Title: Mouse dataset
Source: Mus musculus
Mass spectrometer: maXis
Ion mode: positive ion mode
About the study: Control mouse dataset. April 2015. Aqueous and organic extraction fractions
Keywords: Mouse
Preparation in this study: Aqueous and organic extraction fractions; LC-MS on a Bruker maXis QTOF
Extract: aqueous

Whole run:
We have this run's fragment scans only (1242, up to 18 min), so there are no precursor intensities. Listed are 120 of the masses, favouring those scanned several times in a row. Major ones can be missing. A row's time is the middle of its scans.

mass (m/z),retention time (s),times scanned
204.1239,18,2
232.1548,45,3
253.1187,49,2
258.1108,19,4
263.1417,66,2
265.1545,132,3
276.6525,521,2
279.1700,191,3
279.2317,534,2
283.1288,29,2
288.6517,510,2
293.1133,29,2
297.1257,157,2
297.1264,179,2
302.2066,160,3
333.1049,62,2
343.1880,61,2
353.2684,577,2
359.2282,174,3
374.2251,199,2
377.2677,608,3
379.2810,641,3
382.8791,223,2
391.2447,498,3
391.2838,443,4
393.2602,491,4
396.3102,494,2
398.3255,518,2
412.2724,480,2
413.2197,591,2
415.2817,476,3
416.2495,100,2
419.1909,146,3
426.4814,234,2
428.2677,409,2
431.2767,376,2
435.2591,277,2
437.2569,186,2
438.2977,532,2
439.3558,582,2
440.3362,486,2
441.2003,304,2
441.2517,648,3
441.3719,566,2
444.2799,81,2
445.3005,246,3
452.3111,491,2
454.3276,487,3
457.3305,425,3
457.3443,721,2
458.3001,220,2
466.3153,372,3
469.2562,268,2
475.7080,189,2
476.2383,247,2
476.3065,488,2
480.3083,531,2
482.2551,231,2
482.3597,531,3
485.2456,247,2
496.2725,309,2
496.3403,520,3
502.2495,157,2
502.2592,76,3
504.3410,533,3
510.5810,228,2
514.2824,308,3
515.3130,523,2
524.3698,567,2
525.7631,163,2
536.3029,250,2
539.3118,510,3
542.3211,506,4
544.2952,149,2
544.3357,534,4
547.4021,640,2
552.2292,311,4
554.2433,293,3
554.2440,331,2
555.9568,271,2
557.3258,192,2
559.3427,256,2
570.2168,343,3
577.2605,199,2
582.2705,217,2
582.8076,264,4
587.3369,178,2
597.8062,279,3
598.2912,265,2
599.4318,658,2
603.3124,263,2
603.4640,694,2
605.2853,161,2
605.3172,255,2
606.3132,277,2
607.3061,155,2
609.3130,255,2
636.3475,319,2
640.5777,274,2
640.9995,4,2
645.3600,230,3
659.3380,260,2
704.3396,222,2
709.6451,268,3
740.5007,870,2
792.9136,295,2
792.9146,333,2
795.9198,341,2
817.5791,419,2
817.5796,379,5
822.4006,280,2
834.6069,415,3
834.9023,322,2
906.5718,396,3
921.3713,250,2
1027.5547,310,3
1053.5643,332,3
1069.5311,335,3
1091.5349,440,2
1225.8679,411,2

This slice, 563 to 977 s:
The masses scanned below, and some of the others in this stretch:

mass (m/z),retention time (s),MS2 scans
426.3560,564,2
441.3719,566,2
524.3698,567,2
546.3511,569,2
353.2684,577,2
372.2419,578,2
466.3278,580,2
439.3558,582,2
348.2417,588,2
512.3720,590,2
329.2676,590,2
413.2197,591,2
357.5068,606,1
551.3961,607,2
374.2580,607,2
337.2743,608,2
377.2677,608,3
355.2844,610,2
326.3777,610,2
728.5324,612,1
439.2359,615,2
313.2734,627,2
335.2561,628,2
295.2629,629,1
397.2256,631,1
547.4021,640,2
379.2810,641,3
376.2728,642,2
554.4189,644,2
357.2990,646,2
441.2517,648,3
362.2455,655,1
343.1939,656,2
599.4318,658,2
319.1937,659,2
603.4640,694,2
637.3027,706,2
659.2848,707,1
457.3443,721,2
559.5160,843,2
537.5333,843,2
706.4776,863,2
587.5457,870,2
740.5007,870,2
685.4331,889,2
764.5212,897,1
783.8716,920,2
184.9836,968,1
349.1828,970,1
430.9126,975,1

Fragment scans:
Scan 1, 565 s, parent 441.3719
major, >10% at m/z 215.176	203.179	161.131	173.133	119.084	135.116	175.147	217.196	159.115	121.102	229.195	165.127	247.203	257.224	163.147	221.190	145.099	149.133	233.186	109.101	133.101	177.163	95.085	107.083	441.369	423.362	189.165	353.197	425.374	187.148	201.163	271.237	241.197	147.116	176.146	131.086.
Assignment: The ion is C30H49O2+.
Annotated peaks:
441.369 C30H49O2+ precursor
423.362 C30H47O+ loss of H2O
257.224 C19H29+
247.203 C17H27O+
229.195 C17H25+
221.190 C15H25O+
217.196 C16H25+
203.179 C15H23+
201.163 C15H21+
187.148 C14H19+
177.163 C13H21+
175.147 C13H19+
173.133 C13H17+
165.127 C11H17O+
163.147 C12H19+
161.131 C12H17+
159.115 C12H15+
149.133 C11H17+
147.116 C11H15+
135.116 C10H15+
133.101 C10H13+
131.086 C10H11+
121.102 C9H13+
119.084 C9H11+
109.101 C8H13+
95.085 C7H11+

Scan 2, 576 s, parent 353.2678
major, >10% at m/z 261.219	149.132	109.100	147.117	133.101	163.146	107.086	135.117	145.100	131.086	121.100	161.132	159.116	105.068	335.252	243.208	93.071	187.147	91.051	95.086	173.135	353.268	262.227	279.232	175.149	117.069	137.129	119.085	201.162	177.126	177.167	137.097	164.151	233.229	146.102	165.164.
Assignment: A weak lead: MG 18:3, C21H36O4, [M+H]+.
Annotated peaks:
353.268 C21H37O4+ precursor
279.232 C18H31O2+ loss of C3H6O2
261.219 C18H29O+ loss of C3H8O3
243.208 C18H27+
187.147 C14H19+
177.126 C12H17O+
175.149 C13H19+
165.164 C12H21+
161.132 C12H17+
159.116 C12H15+
149.132 C11H17+
147.117 C11H15+
145.100 C11H13+
137.097 C9H13O+
135.117 C10H15+
133.101 C10H13+
131.086 C10H11+
121.100 C9H13+
119.085 C9H11+
117.069 C9H9+
109.100 C8H13+
107.086 C8H11+
105.068 C8H9+
95.086 C7H11+
93.071 C7H9+

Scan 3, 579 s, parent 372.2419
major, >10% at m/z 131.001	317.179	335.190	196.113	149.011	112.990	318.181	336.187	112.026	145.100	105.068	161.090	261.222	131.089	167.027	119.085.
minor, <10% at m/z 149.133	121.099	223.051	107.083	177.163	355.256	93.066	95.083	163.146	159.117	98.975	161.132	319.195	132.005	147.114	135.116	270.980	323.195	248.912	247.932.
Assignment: Ion formula probably C23H35NOP+. May be an in-source fragment. Some main peaks are unassigned, so the spectrum may be mixed.

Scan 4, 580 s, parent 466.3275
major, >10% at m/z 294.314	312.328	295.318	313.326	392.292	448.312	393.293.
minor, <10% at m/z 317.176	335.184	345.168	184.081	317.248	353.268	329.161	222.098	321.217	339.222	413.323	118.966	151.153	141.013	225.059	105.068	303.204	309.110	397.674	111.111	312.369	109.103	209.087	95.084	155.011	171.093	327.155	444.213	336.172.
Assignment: A weak lead: LPE O-18:1, C23H48NO6P, [M+H]+.
Annotated peaks:
392.292 C20H43NO4P+ loss of C3H6O2
321.217 C16H34O4P+
317.248 C21H33O2+
312.328 C20H42NO+
294.314 C20H40N+
105.068 C8H9+
95.084 C7H11+

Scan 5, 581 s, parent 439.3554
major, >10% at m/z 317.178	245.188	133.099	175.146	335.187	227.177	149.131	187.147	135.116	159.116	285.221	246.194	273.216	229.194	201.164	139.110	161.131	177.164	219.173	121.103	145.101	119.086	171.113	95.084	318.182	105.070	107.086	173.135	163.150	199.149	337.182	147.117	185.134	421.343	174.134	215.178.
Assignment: The ion is C30H47O2+.
Annotated peaks:
421.343 C30H45O+ loss of H2O
285.221 C20H29O+
245.188 C17H25O+
229.194 C17H25+
227.177 C17H23+
219.173 C15H23O+
215.178 C16H23+
201.164 C15H21+
199.149 C15H19+
187.147 C14H19+
177.164 C13H21+
175.146 C13H19+
161.131 C12H17+
159.116 C12H15+
149.131 C11H17+
147.117 C11H15+
145.101 C11H13+
139.110 C9H15O+
135.116 C10H15+
133.099 C10H13+
119.086 C9H11+
107.086 C8H11+
105.070 C8H9+
95.084 C7H11+

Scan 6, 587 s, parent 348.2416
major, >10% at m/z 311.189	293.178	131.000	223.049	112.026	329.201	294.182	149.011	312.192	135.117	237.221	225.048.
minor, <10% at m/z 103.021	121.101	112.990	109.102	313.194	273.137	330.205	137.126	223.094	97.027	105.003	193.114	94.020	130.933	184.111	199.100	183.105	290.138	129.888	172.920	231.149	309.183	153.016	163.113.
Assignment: Small ions: 135.117 C10H15+, 121.101 C9H13+, 109.102 C8H13+.

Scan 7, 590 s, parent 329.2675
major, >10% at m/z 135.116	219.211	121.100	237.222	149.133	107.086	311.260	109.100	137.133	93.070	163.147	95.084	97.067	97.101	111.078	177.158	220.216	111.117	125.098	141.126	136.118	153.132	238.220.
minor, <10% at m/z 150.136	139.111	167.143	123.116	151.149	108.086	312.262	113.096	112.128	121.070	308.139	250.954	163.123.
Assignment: C19H37O4+; most likely C19H36O4 as [M+H]+. No structure assigned. Likely class: Glycerolipids.
Annotated peaks:
237.222 C16H29O+ loss of C3H8O3
219.211 C16H27+
167.143 C11H19O+
163.147 C12H19+
151.149 C11H19+
149.133 C11H17+
141.126 C9H17O+
139.111 C9H15O+
137.133 C10H17+
135.116 C10H15+
123.116 C9H15+
121.100 C9H13+
113.096 C7H13O+
111.117 C8H15+
109.100 C8H13+
107.086 C8H11+
97.101 C7H13+
95.084 C7H11+
93.070 C7H9+

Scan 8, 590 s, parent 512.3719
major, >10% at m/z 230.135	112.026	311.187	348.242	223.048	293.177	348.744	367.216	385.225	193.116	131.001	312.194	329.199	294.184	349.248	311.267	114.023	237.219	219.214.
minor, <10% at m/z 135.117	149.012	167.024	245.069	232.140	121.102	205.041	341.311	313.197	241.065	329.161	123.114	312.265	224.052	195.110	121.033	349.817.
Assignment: Small ions: 135.117 C10H15+, 121.102 C9H13+.

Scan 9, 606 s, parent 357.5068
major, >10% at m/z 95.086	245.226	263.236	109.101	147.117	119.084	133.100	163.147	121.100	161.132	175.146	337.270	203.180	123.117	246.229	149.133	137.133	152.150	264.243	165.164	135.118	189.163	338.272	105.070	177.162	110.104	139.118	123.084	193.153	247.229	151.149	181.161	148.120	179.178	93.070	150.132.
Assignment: Small ions: 151.149 C11H19+, 149.133 C11H17+, 147.117 C11H15+, 137.133 C10H17+, 123.117 C9H15+, 109.101 C8H13+, 105.070 C8H9+, 95.086 C7H11+, 93.070 C7H9+.

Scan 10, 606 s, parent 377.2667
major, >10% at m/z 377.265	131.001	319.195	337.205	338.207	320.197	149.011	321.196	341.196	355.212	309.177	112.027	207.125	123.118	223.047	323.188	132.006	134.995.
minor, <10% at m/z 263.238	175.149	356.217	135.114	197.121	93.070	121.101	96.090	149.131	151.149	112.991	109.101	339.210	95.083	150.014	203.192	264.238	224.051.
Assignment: Ion formula probably C23H37O4+. A better scan would help confirm this. Some main peaks are unassigned, so the spectrum may be mixed.

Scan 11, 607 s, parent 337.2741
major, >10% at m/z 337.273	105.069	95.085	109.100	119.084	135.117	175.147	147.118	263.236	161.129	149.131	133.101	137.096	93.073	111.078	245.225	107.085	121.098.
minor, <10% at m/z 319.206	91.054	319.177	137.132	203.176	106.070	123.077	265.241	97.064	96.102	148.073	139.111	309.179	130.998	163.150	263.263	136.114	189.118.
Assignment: Ion formula probably C21H37O3+.
Annotated peaks:
337.273 C21H37O3+ precursor
263.236 C18H31O+ loss of C3H6O2
245.225 C18H29+ loss of C3H8O3
175.147 C13H19+
149.131 C11H17+
147.118 C11H15+
139.111 C9H15O+
137.132 C10H17+
137.096 C9H13O+
135.117 C10H15+
133.101 C10H13+
119.084 C9H11+
109.100 C8H13+
107.085 C8H11+
105.069 C8H9+
97.064 C6H9O+
95.085 C7H11+
91.054 C7H7+

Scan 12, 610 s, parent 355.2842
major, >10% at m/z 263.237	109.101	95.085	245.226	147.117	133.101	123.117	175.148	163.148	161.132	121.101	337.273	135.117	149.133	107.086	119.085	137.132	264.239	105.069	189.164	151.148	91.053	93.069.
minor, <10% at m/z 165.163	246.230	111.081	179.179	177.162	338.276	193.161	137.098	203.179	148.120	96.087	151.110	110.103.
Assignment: C21H39O4+; most likely C21H38O4 as [M+H]+. No structure assigned.
Annotated peaks:
337.273 C21H37O3+ loss of H2O
263.237 C18H31O+ loss of C3H8O3
245.226 C18H29+
189.164 C14H21+
179.179 C13H23+
177.162 C13H21+
175.148 C13H19+
165.163 C12H21+
163.148 C12H19+
161.132 C12H17+
151.148 C11H19+
151.110 C10H15O+
149.133 C11H17+
147.117 C11H15+
137.132 C10H17+
135.117 C10H15+
133.101 C10H13+
123.117 C9H15+
121.101 C9H13+
119.085 C9H11+
111.081 C7H11O+
109.101 C8H13+
107.086 C8H11+
105.069 C8H9+
95.085 C7H11+
93.069 C7H9+
91.053 C7H7+

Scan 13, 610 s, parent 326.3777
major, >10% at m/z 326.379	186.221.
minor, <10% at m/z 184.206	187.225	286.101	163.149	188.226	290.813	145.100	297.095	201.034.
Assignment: Didecyl-dimethylammonium, CCCCCCCCCC[N+](C)(C)CCCCCCCCCC or a close isomer (C22H48N, [M]+). Likely class: Organonitrogen compounds.
Annotated peaks:
326.379 C22H48N+ precursor
186.221 C12H28N+
184.206 C12H26N+

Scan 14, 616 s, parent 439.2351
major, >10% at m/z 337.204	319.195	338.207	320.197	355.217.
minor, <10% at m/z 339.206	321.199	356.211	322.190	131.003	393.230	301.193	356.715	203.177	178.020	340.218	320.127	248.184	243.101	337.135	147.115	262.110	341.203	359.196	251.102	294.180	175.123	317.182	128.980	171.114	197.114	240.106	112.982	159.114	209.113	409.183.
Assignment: Candidate ion formulas, none certain: C21H35N4O4S+ 0.10.

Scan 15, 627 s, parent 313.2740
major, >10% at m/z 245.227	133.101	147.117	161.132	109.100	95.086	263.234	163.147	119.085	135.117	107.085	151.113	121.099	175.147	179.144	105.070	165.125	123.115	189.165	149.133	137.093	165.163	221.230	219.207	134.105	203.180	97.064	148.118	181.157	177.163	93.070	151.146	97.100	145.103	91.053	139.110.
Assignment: A weak lead: FA 18:1;O methyl ester, C19H36O3, [M+H]+.
Annotated peaks:
263.234 C18H31O+
245.227 C18H29+
181.157 C12H21O+
165.163 C12H21+
163.147 C12H19+
161.132 C12H17+
151.113 C10H15O+
149.133 C11H17+
147.117 C11H15+
135.117 C10H15+
133.101 C10H13+
123.115 C9H15+
119.085 C9H11+
109.100 C8H13+
107.085 C8H11+
105.070 C8H9+
97.100 C7H13+
97.064 C6H9O+
95.086 C7H11+
93.070 C7H9+
91.053 C7H7+

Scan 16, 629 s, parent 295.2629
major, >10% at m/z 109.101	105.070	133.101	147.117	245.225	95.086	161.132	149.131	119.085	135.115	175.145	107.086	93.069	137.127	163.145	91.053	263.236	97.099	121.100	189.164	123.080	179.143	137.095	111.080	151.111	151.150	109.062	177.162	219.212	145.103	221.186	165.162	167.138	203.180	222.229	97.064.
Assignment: Elutes with scan 15, and together they fit one molecule, C19H36O3, as [M+H]+ there and [M+H-H2O]+ here. The ion is then C19H35O2+.
Annotated peaks:
263.236 C18H31O+ loss of CH4O
245.225 C18H29+
219.212 C16H27+ loss of C3H8O2
179.143 C12H19O+
177.162 C13H21+
165.162 C12H21+
161.132 C12H17+
151.111 C10H15O+
149.131 C11H17+
147.117 C11H15+
137.095 C9H13O+
135.115 C10H15+
133.101 C10H13+
123.080 C8H11O+
121.100 C9H13+
119.085 C9H11+
111.080 C7H11O+
109.101 C8H13+
107.086 C8H11+
105.070 C8H9+
97.099 C7H13+
97.064 C6H9O+
95.086 C7H11+
93.069 C7H9+
91.053 C7H7+

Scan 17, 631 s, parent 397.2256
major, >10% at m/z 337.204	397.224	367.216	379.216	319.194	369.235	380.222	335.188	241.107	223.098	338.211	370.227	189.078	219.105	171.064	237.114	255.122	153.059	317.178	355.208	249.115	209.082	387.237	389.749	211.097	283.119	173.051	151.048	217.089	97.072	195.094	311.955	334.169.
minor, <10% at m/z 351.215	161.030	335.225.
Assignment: Mass differences fit H2O to 379.216, CH2O to 367.216, C2H4O2 to 337.204.

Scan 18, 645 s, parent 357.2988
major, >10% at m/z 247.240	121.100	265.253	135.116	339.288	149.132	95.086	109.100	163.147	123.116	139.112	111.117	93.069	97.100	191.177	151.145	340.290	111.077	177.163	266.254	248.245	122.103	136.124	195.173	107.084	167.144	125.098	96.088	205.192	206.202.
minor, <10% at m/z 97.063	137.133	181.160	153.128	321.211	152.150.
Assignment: C21H40O4, [M+H]+: MG 18:1 or an isomer (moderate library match).
Annotated peaks:
339.288 C21H39O3+ loss of H2O
265.253 C18H33O+ loss of C3H8O3
247.240 C18H31+
195.173 C13H23O+
177.163 C13H21+
167.144 C11H19O+
163.147 C12H19+
153.128 C10H17O+
149.132 C11H17+
139.112 C9H15O+
137.133 C10H17+
135.116 C10H15+
123.116 C9H15+
121.100 C9H13+
111.117 C8H15+
109.100 C8H13+
107.084 C8H11+
97.100 C7H13+
97.063 C6H9O+
95.086 C7H11+
93.069 C7H9+

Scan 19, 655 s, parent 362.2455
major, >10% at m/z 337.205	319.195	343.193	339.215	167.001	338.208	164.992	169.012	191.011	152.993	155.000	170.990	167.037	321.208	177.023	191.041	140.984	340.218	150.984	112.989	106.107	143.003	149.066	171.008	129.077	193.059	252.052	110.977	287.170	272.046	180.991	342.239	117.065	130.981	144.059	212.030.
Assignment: Mass differences fit HF to 342.239.

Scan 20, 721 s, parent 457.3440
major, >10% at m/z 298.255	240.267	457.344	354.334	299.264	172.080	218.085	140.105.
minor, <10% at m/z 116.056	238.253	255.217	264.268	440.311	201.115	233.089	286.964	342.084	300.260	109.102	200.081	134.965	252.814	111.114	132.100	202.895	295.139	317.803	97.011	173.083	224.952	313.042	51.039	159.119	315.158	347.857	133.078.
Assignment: Small ions: 109.102 C8H13+.

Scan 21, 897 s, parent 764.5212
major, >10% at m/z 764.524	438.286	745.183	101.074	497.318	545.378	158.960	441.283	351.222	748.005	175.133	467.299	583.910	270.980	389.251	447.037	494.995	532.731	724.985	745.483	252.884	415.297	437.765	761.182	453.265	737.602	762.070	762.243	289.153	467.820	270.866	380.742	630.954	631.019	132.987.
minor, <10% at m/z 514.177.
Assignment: Ion formula probably C43H75NO8P+. A better scan would help confirm this.

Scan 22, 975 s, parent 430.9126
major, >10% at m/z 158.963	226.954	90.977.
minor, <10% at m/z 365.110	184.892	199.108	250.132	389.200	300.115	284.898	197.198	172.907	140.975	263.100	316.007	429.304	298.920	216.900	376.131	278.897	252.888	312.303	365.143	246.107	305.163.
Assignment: Reads as salt cluster ion. A better scan would help confirm this.

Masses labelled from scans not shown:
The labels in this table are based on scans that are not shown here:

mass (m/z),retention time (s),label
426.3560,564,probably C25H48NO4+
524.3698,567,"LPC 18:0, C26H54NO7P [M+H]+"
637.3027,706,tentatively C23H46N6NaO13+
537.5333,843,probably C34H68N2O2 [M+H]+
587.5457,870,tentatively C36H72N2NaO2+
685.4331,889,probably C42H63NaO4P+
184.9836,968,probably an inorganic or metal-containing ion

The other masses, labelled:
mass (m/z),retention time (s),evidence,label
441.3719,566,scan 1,C30H49O2+
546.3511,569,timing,probably [M+Na]+ of the molecule that gives 524.3698 (LPC 18:0)
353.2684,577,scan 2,"tentatively MG 18:3, C21H36O4 [M+H]+"
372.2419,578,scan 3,tentatively C23H35NOP+ (the spectrum may be mixed)
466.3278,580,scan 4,"tentatively LPE O-18:1, C23H48NO6P [M+H]+"
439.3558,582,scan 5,C30H47O2+
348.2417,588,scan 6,unknown
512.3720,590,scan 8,unknown
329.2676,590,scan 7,probably C19H36O4 [M+H]+
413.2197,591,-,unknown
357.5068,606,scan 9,unknown
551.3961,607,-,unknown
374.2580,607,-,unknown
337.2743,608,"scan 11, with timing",probably [M+H-H2O]+ of the molecule that gives 355.2844 (C21H38O4)
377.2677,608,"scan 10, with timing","tentatively C23H37O4+ (the spectrum may be mixed), though it may just be [M+Na]+ of the molecule that gives 355.2844 (C21H38O4)"
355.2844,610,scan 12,probably C21H38O4 [M+H]+
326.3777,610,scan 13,"Didecyl-dimethylammonium or an isomer, C22H48N [M]+, usually a lab contaminant"
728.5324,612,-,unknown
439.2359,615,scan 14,unknown
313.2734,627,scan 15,"tentatively FA 18:1;O methyl ester, C19H36O3 [M+H]+"
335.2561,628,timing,probably [M+Na]+ of the molecule that gives 313.2734 (tentatively FA 18:1;O methyl ester)
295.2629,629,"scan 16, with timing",probably [M+H-H2O]+ of the molecule that gives 313.2734 (tentatively FA 18:1;O methyl ester)
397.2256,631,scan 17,unknown
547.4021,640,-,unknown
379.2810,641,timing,probably [M+Na]+ of the molecule that gives 357.2990 (tentatively MG 18:1 or an isomer)
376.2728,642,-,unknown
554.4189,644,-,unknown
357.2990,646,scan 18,"tentatively MG 18:1 or an isomer, C21H40O4 [M+H]+"
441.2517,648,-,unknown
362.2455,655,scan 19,unknown
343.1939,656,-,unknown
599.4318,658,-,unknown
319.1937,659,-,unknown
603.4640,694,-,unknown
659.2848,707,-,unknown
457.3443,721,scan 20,unknown
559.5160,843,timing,probably [M+Na]+ of the molecule that gives 537.5333 (C34H68N2O2)
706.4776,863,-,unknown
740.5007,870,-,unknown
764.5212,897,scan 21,tentatively C43H75NO8P+
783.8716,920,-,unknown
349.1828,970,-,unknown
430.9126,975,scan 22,probably a salt cluster ion

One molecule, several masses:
- At 567 s, 2 masses probably come from one molecule, LPC 18:0 (C26H54NO7P): 524.3698 [M+H]+ and 546.3511 [M+Na]+.
- At 610 s, 2 masses probably come from one molecule, C21H38O4: 355.2844 [M+H]+ and 337.2743 [M+H-H2O]+.
- At 627 s, 3 masses probably come from one molecule, tentatively FA 18:1;O methyl ester (C19H36O3): 313.2734 [M+H]+, 335.2561 [M+Na]+ and 295.2629 [M+H-H2O]+.
- At 646 s, 2 masses probably come from one molecule, tentatively MG 18:1 or an isomer (C21H40O4): 357.2990 [M+H]+ and 379.2810 [M+Na]+.
- At 843 s, 2 masses probably come from one molecule, C34H68N2O2: 537.5333 [M+H]+ and 559.5160 [M+Na]+.